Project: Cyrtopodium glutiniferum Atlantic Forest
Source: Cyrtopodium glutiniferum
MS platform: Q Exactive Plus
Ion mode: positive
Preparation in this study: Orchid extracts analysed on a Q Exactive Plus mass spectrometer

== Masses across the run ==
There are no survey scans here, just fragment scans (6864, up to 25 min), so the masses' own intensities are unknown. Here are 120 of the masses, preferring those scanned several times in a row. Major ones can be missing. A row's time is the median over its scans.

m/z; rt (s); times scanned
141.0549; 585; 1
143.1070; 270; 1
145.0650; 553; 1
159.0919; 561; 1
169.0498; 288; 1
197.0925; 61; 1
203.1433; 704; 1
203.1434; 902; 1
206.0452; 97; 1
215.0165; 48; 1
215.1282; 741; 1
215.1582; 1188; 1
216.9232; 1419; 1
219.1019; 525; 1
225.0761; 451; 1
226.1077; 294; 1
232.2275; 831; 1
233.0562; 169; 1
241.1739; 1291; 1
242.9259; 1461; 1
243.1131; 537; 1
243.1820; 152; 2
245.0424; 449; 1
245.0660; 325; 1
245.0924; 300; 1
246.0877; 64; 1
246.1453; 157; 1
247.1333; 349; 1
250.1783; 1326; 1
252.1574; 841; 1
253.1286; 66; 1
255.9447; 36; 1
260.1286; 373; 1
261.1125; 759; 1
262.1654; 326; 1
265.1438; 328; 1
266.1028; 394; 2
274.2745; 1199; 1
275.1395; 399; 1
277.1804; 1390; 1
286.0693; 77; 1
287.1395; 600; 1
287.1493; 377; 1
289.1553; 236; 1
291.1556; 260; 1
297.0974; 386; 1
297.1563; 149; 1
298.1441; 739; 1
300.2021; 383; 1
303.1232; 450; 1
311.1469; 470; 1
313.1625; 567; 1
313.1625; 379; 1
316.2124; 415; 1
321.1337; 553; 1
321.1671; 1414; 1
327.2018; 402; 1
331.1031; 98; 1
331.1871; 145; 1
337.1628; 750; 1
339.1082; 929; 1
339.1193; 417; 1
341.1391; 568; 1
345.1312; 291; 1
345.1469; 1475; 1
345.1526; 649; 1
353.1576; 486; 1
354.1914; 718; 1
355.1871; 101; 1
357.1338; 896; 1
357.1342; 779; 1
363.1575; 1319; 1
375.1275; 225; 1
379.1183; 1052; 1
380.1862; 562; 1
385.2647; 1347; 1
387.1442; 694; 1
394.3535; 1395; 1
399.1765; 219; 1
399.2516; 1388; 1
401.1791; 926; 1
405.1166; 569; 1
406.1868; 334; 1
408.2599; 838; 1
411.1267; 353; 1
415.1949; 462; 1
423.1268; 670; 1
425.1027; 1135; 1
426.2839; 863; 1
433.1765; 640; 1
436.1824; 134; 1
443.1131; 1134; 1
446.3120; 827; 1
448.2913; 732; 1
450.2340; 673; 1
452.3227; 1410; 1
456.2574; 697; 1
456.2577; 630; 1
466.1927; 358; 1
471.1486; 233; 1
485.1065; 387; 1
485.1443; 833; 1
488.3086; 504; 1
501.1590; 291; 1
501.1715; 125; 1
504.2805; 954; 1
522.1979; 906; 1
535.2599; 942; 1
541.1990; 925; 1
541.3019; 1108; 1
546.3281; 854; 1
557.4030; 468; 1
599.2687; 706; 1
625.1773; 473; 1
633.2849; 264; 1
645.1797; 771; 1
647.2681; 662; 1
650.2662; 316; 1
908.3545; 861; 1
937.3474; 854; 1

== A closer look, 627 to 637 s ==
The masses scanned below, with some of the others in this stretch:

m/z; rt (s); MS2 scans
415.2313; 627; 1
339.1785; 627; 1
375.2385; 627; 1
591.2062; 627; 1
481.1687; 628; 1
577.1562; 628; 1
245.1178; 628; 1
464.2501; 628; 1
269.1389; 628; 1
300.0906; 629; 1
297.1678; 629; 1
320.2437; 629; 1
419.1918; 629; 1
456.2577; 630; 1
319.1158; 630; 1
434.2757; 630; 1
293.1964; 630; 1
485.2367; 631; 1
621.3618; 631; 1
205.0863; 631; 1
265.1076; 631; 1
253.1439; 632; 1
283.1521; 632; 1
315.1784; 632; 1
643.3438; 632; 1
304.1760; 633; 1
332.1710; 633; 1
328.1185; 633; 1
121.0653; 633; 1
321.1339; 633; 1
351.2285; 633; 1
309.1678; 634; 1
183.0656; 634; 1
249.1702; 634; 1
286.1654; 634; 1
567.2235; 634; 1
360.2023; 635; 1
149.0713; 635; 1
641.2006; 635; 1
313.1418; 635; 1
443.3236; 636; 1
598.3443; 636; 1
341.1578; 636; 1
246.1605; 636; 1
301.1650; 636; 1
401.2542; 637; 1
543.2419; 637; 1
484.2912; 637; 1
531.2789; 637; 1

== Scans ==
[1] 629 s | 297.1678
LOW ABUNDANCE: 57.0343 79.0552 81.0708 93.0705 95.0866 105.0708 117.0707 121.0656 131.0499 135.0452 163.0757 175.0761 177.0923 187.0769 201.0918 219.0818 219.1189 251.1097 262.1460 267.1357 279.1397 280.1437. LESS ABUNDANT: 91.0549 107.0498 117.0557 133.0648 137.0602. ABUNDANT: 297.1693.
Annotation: C14H26NaO5+; most likely C14H26O5 as [M+Na]+. No structure assigned. Another ion of the same compound would help confirm this.
Peak formulas, by exact mass: m/z 57.0343 C3H5O+; m/z 79.0552 C6H7+; m/z 81.0708 C6H9+; m/z 91.0549 C7H7+; m/z 93.0705 C7H9+; m/z 95.0866 C7H11+; m/z 105.0708 C8H9+; m/z 107.0498 C7H7O+; m/z 117.0557 C5H9O3+; m/z 117.0707 C9H9+; m/z 121.0656 C8H9O+; m/z 131.0499 C9H7O+; m/z 133.0648 C9H9O+; m/z 135.0452 C8H7O2+; m/z 137.0602 C8H9O2+; m/z 163.0757 C10H11O2+; m/z 177.0923 C11H13O2+; m/z 297.1693 C14H26NaO5+ precursor

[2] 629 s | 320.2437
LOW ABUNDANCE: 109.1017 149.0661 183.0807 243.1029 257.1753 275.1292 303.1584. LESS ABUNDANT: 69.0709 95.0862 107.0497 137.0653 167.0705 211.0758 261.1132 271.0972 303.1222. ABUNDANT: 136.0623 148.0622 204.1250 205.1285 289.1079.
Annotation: Ion formula probably C16H34NO5+. A better scan would help confirm this. Much of the strong signal is not assigned to this ion.

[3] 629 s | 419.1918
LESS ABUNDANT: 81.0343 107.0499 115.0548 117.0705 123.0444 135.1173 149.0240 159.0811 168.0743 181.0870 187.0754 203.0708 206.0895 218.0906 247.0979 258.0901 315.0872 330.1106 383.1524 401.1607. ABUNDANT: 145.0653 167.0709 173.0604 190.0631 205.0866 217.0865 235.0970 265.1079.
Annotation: Likely metal adduct ion.

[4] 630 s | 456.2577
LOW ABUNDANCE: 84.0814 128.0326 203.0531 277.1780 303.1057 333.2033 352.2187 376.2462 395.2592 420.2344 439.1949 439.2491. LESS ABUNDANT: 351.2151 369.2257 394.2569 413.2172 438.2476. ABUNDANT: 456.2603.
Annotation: C21H39NNaO8+; most likely C21H39NO8 as [M+Na]+. No structure assigned.
Peak formulas, by exact mass: m/z 84.0814 C5H10N+; m/z 128.0326 C3H7NNaO3+; m/z 203.0531 C6H12NaO6+; m/z 303.1057 C11H20NaO8+; m/z 351.2151 C18H32NaO5+; m/z 369.2257 C18H34NaO6+ (loss of C3H5NO2); m/z 413.2172 C19H34NaO8+ (loss of C2H5N); m/z 438.2476 C21H37NNaO7+ (loss of H2O); m/z 456.2603 C21H39NNaO8+ precursor

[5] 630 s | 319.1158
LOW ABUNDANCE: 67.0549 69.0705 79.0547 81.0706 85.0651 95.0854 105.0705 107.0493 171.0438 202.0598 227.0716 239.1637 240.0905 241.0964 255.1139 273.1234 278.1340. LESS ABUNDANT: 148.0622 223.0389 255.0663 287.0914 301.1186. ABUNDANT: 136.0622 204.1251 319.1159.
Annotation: Neutral losses: CH4O to 287.0914. By mass alone: 148.0622 C6H6N5+, 136.0622 C5H6N5+, 69.0705 C5H9+, 67.0549 C5H7+. Ranked ion formulas (unconfirmed): C13H15N6O4+, score 0.29.

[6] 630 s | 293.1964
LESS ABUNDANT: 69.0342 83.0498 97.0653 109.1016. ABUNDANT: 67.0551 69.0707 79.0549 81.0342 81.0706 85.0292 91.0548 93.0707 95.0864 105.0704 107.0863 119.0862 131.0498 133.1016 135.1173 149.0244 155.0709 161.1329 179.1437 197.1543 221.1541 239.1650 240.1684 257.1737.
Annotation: C14H29O6+; most likely C14H28O6 as [M+H]+. No structure assigned.
Peak formulas, by exact mass: m/z 67.0551 C5H7+; m/z 69.0342 C4H5O+; m/z 69.0707 C5H9+; m/z 79.0549 C6H7+; m/z 81.0342 C5H5O+; m/z 81.0706 C6H9+; m/z 83.0498 C5H7O+; m/z 85.0292 C4H5O2+; m/z 91.0548 C7H7+; m/z 93.0707 C7H9+; m/z 95.0864 C7H11+; m/z 97.0653 C6H9O+; m/z 105.0704 C8H9+; m/z 107.0863 C8H11+; m/z 109.1016 C8H13+; m/z 119.0862 C9H11+; m/z 131.0498 C9H7O+; m/z 133.1016 C10H13+; m/z 135.1173 C10H15+; m/z 155.0709 C8H11O3+; m/z 161.1329 C12H17+; m/z 179.1437 C12H19O+; m/z 197.1543 C12H21O2+; m/z 221.1541 C14H21O2+; m/z 239.1650 C14H23O3+ (loss of 3 H2O)

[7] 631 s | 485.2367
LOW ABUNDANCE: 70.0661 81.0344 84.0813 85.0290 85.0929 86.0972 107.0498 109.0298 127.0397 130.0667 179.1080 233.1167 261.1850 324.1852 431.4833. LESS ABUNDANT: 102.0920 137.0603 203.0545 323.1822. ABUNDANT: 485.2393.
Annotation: By mass alone: 137.0603 C8H9O2+, 127.0397 C6H7O3+, 107.0498 C7H7O+, 102.0920 C5H12NO+, 86.0972 C5H12N+, 85.0290 C4H5O2+, 84.0813 C5H10N+.

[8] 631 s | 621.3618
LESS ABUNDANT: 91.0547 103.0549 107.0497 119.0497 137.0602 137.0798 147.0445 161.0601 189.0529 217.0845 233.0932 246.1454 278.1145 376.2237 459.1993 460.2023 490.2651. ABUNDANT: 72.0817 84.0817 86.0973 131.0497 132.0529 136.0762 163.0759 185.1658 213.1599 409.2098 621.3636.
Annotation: C30H49N6O8+; most likely C30H48N6O8 as [M+H]+. No structure assigned.
Peak formulas, by exact mass: m/z 72.0817 C4H10N+; m/z 84.0817 C5H10N+; m/z 86.0973 C5H12N+; m/z 91.0547 C7H7+; m/z 103.0549 C8H7+; m/z 107.0497 C7H7O+; m/z 119.0497 C8H7O+; m/z 131.0497 C9H7O+; m/z 136.0762 C8H10NO+; m/z 137.0602 C8H9O2+; m/z 147.0445 C9H7O2+; m/z 161.0601 C10H9O2+; m/z 163.0759 C10H11O2+; m/z 185.1658 C10H21N2O+; m/z 189.0529 C7H5N6O+; m/z 217.0845 C9H9N6O+; m/z 233.0932 C12H13N2O3+; m/z 246.1454 C10H20N3O4+; m/z 278.1145 C13H16N3O4+; m/z 409.2098 C19H29N4O6+; m/z 621.3636 C30H49N6O8+ precursor

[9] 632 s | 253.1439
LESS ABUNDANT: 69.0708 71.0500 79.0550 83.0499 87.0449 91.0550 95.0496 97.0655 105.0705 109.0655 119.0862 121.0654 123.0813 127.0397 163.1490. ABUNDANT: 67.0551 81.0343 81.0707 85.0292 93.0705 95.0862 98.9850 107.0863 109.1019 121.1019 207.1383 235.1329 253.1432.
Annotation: The ion is C14H21O4+.
Peak formulas, by exact mass: m/z 67.0551 C5H7+; m/z 69.0708 C5H9+; m/z 71.0500 C4H7O+; m/z 79.0550 C6H7+; m/z 81.0343 C5H5O+; m/z 81.0707 C6H9+; m/z 83.0499 C5H7O+; m/z 85.0292 C4H5O2+; m/z 87.0449 C4H7O2+; m/z 91.0550 C7H7+; m/z 93.0705 C7H9+; m/z 95.0496 C6H7O+; m/z 95.0862 C7H11+; m/z 97.0655 C6H9O+; m/z 105.0705 C8H9+; m/z 107.0863 C8H11+; m/z 109.0655 C7H9O+; m/z 109.1019 C8H13+; m/z 119.0862 C9H11+; m/z 121.0654 C8H9O+; m/z 121.1019 C9H13+; m/z 123.0813 C8H11O+; m/z 127.0397 C6H7O3+; m/z 163.1490 C12H19+ (loss of C2H2O4); m/z 207.1383 C13H19O2+ (loss of CH2O2); m/z 253.1432 C14H21O4+ precursor

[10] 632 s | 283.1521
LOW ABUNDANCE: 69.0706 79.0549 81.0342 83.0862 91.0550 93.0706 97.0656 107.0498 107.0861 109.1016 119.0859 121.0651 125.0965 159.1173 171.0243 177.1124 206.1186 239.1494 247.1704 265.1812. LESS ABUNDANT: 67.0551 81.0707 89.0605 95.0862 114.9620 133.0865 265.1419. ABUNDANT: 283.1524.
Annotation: Ion formula probably C13H24NaO5+.
Peak formulas, by exact mass: m/z 67.0551 C5H7+; m/z 69.0706 C5H9+; m/z 79.0549 C6H7+; m/z 81.0342 C5H5O+; m/z 81.0707 C6H9+; m/z 83.0862 C6H11+; m/z 89.0605 C4H9O2+; m/z 91.0550 C7H7+; m/z 93.0706 C7H9+; m/z 95.0862 C7H11+; m/z 97.0656 C6H9O+; m/z 107.0498 C7H7O+; m/z 107.0861 C8H11+; m/z 109.1016 C8H13+; m/z 119.0859 C9H11+; m/z 121.0651 C8H9O+; m/z 125.0965 C8H13O+; m/z 133.0865 C6H13O3+; m/z 159.1173 C12H15+; m/z 177.1124 C8H17O4+; m/z 265.1419 C13H22NaO4+ (loss of H2O); m/z 283.1524 C13H24NaO5+ precursor

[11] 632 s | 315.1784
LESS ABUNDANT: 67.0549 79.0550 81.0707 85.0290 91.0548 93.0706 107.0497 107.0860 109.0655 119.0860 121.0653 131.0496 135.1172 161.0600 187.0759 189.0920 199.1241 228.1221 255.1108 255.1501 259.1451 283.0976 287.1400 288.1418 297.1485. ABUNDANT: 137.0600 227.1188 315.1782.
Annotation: Appears at about the same time as scan 6, and the two masses fit one molecule, C14H28O6, as [M+H]+ there and [M+Na]+ here. That would make the ion C14H28NaO6+.

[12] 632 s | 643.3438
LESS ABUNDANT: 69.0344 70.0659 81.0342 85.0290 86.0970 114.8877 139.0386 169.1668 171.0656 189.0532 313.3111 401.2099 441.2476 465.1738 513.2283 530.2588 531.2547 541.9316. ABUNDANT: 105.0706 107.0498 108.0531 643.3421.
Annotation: Comes out with scan 8, and the two masses fit one molecule, C30H48N6O8, as [M+H]+ there and [M+Na]+ here. That would make the ion C30H48N6NaO8+.
Peak formulas, by exact mass: m/z 69.0344 C4H5O+; m/z 70.0659 C4H8N+; m/z 81.0342 C5H5O+; m/z 85.0290 C4H5O2+; m/z 86.0970 C5H12N+; m/z 105.0706 C8H9+; m/z 107.0498 C7H7O+; m/z 139.0386 C5H5N3O2+•; m/z 313.3111 C20H41O2+; m/z 465.1738 C17H26N6NaO8+; m/z 643.3421 C30H48N6NaO8+ precursor

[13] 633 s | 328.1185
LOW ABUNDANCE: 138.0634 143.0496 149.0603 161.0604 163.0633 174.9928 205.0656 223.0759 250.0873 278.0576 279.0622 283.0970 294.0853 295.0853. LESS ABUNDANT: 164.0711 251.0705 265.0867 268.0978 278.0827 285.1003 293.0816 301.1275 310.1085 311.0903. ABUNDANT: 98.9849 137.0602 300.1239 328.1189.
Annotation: Ion formula probably C18H18NO5+.
Peak formulas, by exact mass: m/z 137.0602 C8H9O2+; m/z 143.0496 C10H7O+; m/z 149.0603 C9H9O2+; m/z 161.0604 C10H9O2+; m/z 163.0633 C9H9NO2+•; m/z 164.0711 C9H10NO2+; m/z 205.0656 C15H9O+; m/z 223.0759 C15H11O2+; m/z 250.0873 C16H12NO2+ (loss of C2H6O3); m/z 265.0867 C17H13O3+ (loss of CH5NO2); m/z 268.0978 C16H14NO3+ (loss of C2H4O2); m/z 278.0827 C17H12NO3+; m/z 283.0970 C17H15O4+ (loss of CH3NO); m/z 285.1003 C16H15NO4+•; m/z 293.0816 C18H13O4+ (loss of H2O + NH3); m/z 300.1239 C17H18NO4+ (loss of CO); m/z 310.1085 C18H16NO4+ (loss of H2O); m/z 328.1189 C18H18NO5+ precursor

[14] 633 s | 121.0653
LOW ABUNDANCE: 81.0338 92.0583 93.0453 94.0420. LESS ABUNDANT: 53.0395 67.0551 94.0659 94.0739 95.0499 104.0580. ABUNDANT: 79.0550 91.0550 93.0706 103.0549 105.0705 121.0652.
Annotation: The ion is C8H9O+.
Peak formulas, by exact mass: m/z 53.0395 C4H5+ (loss of C4H4O); m/z 67.0551 C5H7+ (loss of C3H2O); m/z 79.0550 C6H7+ (loss of C2H2O); m/z 91.0550 C7H7+ (loss of CH2O); m/z 93.0706 C7H9+ (loss of CO); m/z 95.0499 C6H7O+ (loss of C2H2); m/z 103.0549 C8H7+ (loss of H2O); m/z 121.0652 C8H9O+ precursor

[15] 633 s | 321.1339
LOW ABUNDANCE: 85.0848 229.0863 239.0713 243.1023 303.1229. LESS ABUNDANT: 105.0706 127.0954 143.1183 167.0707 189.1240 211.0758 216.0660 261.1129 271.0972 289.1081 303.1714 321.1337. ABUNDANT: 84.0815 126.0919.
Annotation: Neutral losses: CH4O to 289.1081, C2H4O2 to 261.1129. By mass alone: 143.1183 C7H15N2O+, 126.0919 C7H12NO+, 105.0706 C8H9+, 84.0815 C5H10N+.

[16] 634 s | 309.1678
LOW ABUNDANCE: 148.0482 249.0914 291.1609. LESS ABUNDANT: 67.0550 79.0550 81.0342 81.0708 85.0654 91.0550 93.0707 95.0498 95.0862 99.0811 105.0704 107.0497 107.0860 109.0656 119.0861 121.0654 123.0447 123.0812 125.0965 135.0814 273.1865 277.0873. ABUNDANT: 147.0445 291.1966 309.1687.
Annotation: C15H26NaO5+; most likely C15H26O5 as [M+Na]+. No structure assigned.
Peak formulas, by exact mass: m/z 67.0550 C5H7+; m/z 79.0550 C6H7+; m/z 81.0342 C5H5O+; m/z 81.0708 C6H9+; m/z 85.0654 C5H9O+; m/z 91.0550 C7H7+; m/z 93.0707 C7H9+; m/z 95.0498 C6H7O+; m/z 95.0862 C7H11+; m/z 99.0811 C6H11O+; m/z 105.0704 C8H9+; m/z 107.0497 C7H7O+; m/z 107.0860 C8H11+; m/z 109.0656 C7H9O+; m/z 119.0861 C9H11+; m/z 121.0654 C8H9O+; m/z 123.0447 C7H7O2+; m/z 123.0812 C8H11O+; m/z 125.0965 C8H13O+; m/z 135.0814 C9H11O+; m/z 147.0445 C9H7O2+; m/z 309.1687 C15H26NaO5+ precursor

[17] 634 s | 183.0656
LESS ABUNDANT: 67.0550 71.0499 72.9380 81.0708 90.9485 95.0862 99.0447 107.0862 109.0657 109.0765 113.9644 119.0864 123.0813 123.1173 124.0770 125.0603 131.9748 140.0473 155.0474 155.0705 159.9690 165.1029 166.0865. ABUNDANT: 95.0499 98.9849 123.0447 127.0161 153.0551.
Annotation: C9H11O4+; most likely C9H10O4 as [M+H]+. No structure assigned. Much of the strong signal is not assigned to this ion.

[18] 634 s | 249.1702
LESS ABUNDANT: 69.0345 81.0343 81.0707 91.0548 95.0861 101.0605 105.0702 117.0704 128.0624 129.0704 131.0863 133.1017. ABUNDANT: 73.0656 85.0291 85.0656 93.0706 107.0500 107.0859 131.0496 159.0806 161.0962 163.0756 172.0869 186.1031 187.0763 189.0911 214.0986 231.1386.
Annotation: C12H25O5+; most likely C12H24O5 as [M+H]+. No structure assigned.
Peak formulas, by exact mass: m/z 69.0345 C4H5O+; m/z 73.0656 C4H9O+; m/z 81.0343 C5H5O+; m/z 81.0707 C6H9+; m/z 85.0291 C4H5O2+; m/z 85.0656 C5H9O+; m/z 91.0548 C7H7+; m/z 93.0706 C7H9+; m/z 95.0861 C7H11+; m/z 101.0605 C5H9O2+; m/z 105.0702 C8H9+; m/z 107.0500 C7H7O+; m/z 107.0859 C8H11+; m/z 117.0704 C9H9+; m/z 129.0704 C10H9+; m/z 131.0863 C10H11+; m/z 133.1017 C10H13+; m/z 161.0962 C11H13O+

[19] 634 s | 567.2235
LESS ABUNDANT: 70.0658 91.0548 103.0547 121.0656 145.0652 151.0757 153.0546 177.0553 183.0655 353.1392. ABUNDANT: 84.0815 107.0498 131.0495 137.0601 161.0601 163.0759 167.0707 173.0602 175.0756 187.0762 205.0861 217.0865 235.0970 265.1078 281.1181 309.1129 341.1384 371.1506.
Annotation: By mass alone: 145.0652 C10H9O+, 131.0495 C9H7O+, 121.0656 C8H9O+, 107.0498 C7H7O+, 103.0547 C8H7+, 91.0548 C7H7+, 84.0815 C5H10N+, 70.0658 C4H8N+.

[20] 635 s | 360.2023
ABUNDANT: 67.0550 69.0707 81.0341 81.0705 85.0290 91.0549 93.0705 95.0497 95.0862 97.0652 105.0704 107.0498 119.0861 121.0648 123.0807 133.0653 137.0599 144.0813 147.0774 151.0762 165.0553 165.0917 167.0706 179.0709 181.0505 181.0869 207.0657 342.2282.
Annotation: Ion formula probably C17H30NO7+.
Peak formulas, by exact mass: m/z 67.0550 C5H7+; m/z 69.0707 C5H9+; m/z 81.0341 C5H5O+; m/z 81.0705 C6H9+; m/z 85.0290 C4H5O2+; m/z 91.0549 C7H7+; m/z 93.0705 C7H9+; m/z 95.0497 C6H7O+; m/z 95.0862 C7H11+; m/z 97.0652 C6H9O+; m/z 105.0704 C8H9+; m/z 107.0498 C7H7O+; m/z 119.0861 C9H11+; m/z 121.0648 C8H9O+; m/z 123.0807 C8H11O+; m/z 133.0653 C9H9O+; m/z 137.0599 C8H9O2+; m/z 144.0813 C10H10N+; m/z 151.0762 C9H11O2+; m/z 165.0553 C9H9O3+; m/z 165.0917 C10H13O2+; m/z 167.0706 C9H11O3+; m/z 179.0709 C10H11O3+; m/z 181.0505 C9H9O4+; m/z 181.0869 C10H13O3+

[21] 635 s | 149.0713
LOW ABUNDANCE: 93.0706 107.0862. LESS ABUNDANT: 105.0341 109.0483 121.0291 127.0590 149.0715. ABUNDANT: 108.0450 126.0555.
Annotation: Ion formula probably C8H9N2O+. Much of the strong signal is not assigned to this ion.

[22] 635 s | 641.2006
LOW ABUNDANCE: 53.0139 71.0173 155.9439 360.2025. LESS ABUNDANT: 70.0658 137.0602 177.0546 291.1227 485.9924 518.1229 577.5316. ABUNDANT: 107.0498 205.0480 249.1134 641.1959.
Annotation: By mass alone: 107.0498 C7H7O+, 70.0658 C4H8N+, 53.0139 C2HN2+.

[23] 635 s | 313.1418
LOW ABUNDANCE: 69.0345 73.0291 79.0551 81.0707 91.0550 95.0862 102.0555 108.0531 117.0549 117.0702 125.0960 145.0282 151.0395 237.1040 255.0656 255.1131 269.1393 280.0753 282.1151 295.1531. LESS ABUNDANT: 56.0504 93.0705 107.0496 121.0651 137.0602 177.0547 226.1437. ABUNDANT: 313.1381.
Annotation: By mass alone: 151.0395 C8H7O3+, 121.0651 C8H9O+, 117.0702 C9H9+, 117.0549 C5H9O3+, 107.0496 C7H7O+, 102.0555 C4H8NO2+, 95.0862 C7H11+, 93.0705 C7H9+, 91.0550 C7H7+, 81.0707 C6H9+, 79.0551 C6H7+, 73.0291 C3H5O2+.

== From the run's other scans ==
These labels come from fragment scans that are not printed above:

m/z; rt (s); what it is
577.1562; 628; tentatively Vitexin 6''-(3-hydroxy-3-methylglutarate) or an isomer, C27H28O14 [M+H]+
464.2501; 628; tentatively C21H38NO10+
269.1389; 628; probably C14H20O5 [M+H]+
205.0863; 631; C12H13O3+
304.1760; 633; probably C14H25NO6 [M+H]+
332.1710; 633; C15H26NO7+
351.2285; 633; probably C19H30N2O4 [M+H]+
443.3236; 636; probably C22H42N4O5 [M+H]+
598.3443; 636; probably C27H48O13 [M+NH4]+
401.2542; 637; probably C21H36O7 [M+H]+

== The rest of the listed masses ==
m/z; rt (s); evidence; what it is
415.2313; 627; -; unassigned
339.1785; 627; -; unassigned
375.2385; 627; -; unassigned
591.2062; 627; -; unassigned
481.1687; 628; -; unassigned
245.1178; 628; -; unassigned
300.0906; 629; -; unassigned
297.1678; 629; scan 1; probably C14H26O5 [M+Na]+
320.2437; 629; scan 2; tentatively C16H34NO5+ (the spectrum may be mixed)
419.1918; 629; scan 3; probably a metal adduct ion
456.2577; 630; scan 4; probably C21H39NO8 [M+Na]+
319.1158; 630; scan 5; unassigned
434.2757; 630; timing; probably [M+H]+ of the molecule that gives 456.2577 (C21H39NO8)
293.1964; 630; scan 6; probably C14H28O6 [M+H]+
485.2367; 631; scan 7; unassigned
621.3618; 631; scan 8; probably C30H48N6O8 [M+H]+
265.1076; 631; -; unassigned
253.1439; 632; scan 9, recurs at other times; C14H21O4+ (perhaps background, or a peak's tail)
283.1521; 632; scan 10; tentatively C13H24NaO5+
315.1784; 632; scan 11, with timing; probably [M+Na]+ of the molecule that gives 293.1964 (C14H28O6)
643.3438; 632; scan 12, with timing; probably [M+Na]+ of the molecule that gives 621.3618 (C30H48N6O8)
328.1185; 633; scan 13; tentatively C18H18NO5+
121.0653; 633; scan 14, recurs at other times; C8H9O+ (perhaps background, or a peak's tail)
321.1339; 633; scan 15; unassigned
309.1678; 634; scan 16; probably C15H26O5 [M+Na]+
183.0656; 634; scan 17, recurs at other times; probably C9H10O4 [M+H]+ (the spectrum may be mixed) (perhaps background, or a peak's tail)
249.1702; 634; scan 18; probably C12H24O5 [M+H]+
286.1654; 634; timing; probably [M+H-H2O]+ of the molecule that gives 304.1760 (C14H25NO6)
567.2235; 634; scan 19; unassigned
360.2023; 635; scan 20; tentatively C17H30NO7+
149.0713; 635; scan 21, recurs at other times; tentatively C8H9N2O+ (the spectrum may be mixed) (perhaps background, or a peak's tail)
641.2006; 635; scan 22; unassigned
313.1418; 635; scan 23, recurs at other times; unassigned (perhaps background, or a peak's tail)
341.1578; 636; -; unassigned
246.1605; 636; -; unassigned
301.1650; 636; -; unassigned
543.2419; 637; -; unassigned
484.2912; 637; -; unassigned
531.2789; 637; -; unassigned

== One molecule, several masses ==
- At 630 s, 2 masses probably come from one molecule, C21H39NO8: 456.2577 [M+Na]+ and 434.2757 [M+H]+.
- At 630 s, 2 masses probably come from one molecule, C14H28O6: 293.1964 [M+H]+ and 315.1784 [M+Na]+.
- At 631 s, 2 masses probably come from one molecule, C30H48N6O8: 621.3618 [M+H]+ and 643.3438 [M+Na]+.
- At 633 s, 2 masses probably come from one molecule, C14H25NO6: 304.1760 [M+H]+ and 286.1654 [M+H-H2O]+.